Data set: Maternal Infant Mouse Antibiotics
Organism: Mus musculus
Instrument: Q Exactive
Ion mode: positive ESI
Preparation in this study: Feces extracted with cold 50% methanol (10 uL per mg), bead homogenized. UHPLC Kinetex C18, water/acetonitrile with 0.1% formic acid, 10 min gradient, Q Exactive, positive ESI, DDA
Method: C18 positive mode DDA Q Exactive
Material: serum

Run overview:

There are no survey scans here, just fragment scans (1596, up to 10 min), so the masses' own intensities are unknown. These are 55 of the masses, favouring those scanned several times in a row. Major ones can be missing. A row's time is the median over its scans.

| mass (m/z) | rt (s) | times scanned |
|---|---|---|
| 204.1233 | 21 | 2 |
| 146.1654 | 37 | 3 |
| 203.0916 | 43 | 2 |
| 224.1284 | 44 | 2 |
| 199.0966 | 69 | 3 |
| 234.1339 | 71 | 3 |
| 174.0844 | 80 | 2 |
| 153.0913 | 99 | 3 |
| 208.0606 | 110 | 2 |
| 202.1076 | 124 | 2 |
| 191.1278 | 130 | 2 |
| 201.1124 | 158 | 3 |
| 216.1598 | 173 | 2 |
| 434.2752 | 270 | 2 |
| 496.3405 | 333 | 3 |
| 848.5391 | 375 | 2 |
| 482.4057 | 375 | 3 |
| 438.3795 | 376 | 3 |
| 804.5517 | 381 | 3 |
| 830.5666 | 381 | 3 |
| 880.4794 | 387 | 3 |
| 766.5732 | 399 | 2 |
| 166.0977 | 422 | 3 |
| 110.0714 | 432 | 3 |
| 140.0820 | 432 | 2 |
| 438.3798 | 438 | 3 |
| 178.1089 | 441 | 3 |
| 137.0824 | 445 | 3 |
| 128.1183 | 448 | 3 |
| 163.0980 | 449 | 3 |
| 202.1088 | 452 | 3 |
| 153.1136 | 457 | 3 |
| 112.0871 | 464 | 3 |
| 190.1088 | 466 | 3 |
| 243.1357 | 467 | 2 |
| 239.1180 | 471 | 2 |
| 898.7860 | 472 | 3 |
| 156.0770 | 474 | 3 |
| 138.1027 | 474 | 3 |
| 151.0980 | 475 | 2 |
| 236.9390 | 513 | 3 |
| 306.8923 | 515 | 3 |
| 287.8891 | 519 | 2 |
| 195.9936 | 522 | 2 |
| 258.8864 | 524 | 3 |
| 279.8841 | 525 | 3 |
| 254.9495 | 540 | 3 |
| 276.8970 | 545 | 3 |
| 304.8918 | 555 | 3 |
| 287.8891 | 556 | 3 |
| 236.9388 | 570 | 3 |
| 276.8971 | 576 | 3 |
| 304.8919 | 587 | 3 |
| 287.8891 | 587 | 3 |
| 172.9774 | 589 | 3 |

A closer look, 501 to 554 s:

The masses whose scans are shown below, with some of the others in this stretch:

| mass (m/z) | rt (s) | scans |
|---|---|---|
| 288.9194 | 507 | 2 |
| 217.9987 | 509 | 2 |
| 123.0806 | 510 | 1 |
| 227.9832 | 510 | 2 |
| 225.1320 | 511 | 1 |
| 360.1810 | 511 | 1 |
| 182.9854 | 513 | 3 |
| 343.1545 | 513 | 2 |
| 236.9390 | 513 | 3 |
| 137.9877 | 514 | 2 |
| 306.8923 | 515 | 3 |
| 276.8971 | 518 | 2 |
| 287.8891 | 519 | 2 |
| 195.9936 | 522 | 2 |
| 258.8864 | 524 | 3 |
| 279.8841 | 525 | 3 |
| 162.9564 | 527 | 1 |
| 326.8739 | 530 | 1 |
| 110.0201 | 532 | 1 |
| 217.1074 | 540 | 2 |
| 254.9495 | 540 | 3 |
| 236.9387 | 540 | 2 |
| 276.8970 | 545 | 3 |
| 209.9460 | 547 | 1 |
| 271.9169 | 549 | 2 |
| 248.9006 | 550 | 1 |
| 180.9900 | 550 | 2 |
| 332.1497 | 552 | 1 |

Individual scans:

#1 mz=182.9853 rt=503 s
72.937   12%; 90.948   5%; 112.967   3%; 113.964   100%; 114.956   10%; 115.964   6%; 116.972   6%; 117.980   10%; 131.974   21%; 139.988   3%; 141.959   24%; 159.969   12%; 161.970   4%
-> Likely inorganic or metal-containing ion.

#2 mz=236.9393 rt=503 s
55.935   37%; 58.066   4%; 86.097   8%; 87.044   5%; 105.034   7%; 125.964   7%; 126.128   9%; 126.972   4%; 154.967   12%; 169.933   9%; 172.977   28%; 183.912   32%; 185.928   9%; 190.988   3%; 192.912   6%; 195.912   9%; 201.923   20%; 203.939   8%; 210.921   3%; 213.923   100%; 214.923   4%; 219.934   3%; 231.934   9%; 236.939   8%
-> Likely inorganic or metal-containing ion.

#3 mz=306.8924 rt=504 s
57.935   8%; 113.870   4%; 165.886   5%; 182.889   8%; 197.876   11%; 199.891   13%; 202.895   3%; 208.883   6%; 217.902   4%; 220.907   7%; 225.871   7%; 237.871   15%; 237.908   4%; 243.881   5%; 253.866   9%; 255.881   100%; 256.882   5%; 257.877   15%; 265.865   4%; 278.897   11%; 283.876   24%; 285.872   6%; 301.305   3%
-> Likely inorganic or metal-containing ion.

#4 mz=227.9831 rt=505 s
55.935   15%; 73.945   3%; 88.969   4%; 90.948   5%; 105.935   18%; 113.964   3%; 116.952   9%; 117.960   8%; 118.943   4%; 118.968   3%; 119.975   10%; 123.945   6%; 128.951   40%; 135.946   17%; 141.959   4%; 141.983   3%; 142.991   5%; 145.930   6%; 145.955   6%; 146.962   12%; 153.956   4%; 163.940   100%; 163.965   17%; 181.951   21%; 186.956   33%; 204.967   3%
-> Likely inorganic or metal-containing ion.

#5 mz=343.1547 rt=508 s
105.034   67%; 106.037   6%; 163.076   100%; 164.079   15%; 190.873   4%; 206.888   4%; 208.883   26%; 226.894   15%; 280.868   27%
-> [M+H]+ of C20H22O5; best candidate, uncertain: Di(propylene glycol) dibenzoate, CC(COCC(C)OC(=O)c1ccccc1)OC(=O)c1ccccc1. Likely class: Benzene and substituted derivatives.
Chance of each structure for C20H22O5 [M+H]+:
  Di(propylene glycol) dibenzoate, CC(COCC(C)OC(=O)c1ccccc1)OC(=O)c1ccccc1, p=0.55
  2-(2-benzoyloxypropoxy)propyl benzoate, CC(COC(=O)c1ccccc1)OCC(C)OC(=O)c1ccccc1, p=0.15
  2-(1-benzoyloxypropan-2-yloxy)propyl benzoate, CC(COC(=O)c1ccccc1)OC(C)COC(=O)c1ccccc1, p=0.05
  3-(3-benzoyloxypropoxy)propyl benzoate, O=C(OCCCOCCCOC(=O)c1ccccc1)c1ccccc1, p=0.04
  1-(1-benzoyloxypropoxy)propyl benzoate, CCC(OC(=O)c1ccccc1)OC(CC)OC(=O)c1ccccc1, p=0.04
  not listed, p=0.17

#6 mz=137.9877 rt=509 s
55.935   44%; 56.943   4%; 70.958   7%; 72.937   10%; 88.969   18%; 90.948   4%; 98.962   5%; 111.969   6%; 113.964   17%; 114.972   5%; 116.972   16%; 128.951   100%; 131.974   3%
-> Likely inorganic or metal-containing ion.

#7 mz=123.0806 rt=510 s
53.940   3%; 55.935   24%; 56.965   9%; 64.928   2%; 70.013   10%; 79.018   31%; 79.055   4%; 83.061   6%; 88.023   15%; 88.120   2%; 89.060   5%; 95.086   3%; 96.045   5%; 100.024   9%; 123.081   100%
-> Losses from the precursor: CO to 95.086. Composition C8H11O+; not identified further. May be an in-source fragment.

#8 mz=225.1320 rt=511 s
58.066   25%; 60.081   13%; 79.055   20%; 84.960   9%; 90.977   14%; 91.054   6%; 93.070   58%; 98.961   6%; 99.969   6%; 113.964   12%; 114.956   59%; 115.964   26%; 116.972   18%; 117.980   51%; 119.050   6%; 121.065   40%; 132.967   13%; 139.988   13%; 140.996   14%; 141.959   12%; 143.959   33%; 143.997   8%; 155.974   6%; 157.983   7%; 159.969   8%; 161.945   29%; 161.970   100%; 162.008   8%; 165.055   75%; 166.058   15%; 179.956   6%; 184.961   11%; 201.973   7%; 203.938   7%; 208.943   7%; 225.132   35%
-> Best ion formula, uncertain: C12H18NO3+. The selected precursor is its M+1 isotope peak.

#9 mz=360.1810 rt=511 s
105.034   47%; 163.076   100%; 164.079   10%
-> [M+NH4]+ of C20H22O5; best candidate, uncertain: Di(propylene glycol) dibenzoate, CC(COCC(C)OC(=O)c1ccccc1)OC(=O)c1ccccc1. Likely class: Benzene and substituted derivatives.
Chance of each structure for C20H22O5 [M+NH4]+:
  Di(propylene glycol) dibenzoate, CC(COCC(C)OC(=O)c1ccccc1)OC(=O)c1ccccc1, p=0.63
  2-(2-benzoyloxypropoxy)propyl benzoate, CC(COC(=O)c1ccccc1)OCC(C)OC(=O)c1ccccc1, p=0.14
  2-(1-benzoyloxypropan-2-yloxy)propyl benzoate, CC(COC(=O)c1ccccc1)OC(C)COC(=O)c1ccccc1, p=0.06
  3-(3-benzoyloxypropoxy)propyl benzoate, O=C(OCCCOCCCOC(=O)c1ccccc1)c1ccccc1, p=0.04
  not listed, p=0.13

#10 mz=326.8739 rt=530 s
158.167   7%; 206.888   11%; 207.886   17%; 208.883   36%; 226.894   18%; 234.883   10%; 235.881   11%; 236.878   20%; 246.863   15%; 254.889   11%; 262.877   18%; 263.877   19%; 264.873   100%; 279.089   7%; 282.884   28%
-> Likely inorganic or metal-containing ion.

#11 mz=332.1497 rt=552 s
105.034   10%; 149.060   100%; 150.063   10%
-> [M+NH4]+ of C18H18O5; probably Diethylene glycol dibenzoate, O=C(OCCOCCOC(=O)c1ccccc1)c1ccccc1 or a near isomer. Likely class: Benzene and substituted derivatives.
Chance of each structure for C18H18O5 [M+NH4]+:
  Diethylene glycol dibenzoate, O=C(OCCOCCOC(=O)c1ccccc1)c1ccccc1, p=0.49
  not listed, p=0.51

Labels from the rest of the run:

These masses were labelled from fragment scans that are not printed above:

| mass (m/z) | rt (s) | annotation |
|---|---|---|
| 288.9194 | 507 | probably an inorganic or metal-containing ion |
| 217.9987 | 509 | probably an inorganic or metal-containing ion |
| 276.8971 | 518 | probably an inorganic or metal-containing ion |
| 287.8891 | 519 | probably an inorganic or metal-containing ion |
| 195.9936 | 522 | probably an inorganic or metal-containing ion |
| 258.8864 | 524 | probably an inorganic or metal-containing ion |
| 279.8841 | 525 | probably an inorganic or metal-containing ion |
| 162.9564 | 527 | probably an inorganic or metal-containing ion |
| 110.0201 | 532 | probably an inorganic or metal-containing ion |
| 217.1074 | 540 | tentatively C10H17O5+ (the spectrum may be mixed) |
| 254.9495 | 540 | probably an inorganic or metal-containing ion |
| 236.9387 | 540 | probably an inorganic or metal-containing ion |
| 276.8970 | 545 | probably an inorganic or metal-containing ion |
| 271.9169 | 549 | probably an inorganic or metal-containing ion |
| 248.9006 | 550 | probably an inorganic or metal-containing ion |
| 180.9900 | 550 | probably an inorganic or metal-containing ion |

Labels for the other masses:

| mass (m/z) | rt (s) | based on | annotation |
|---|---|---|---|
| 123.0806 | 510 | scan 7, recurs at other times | probably C8H11O+ (perhaps background, or a peak's tail) |
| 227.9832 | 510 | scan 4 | probably an inorganic or metal-containing ion |
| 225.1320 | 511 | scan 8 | perhaps an isotope peak of C12H18NO3+ |
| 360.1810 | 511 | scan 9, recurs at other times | tentatively Di(propylene glycol) dibenzoate, C20H22O5 [M+NH4]+, usually a lab contaminant (perhaps background, or a peak's tail) |
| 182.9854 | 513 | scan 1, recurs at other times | probably an inorganic or metal-containing ion (perhaps background, or a peak's tail) |
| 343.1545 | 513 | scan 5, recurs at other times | tentatively Di(propylene glycol) dibenzoate, C20H22O5 [M+H]+, usually a lab contaminant (perhaps background, or a peak's tail) |
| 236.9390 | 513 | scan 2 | probably an inorganic or metal-containing ion |
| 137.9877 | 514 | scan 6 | probably an inorganic or metal-containing ion |
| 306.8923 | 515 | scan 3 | probably an inorganic or metal-containing ion |
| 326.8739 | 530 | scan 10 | probably an inorganic or metal-containing ion |
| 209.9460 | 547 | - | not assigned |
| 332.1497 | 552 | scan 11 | likely Diethylene glycol dibenzoate or an isomer, C18H18O5 [M+NH4]+, usually a lab contaminant |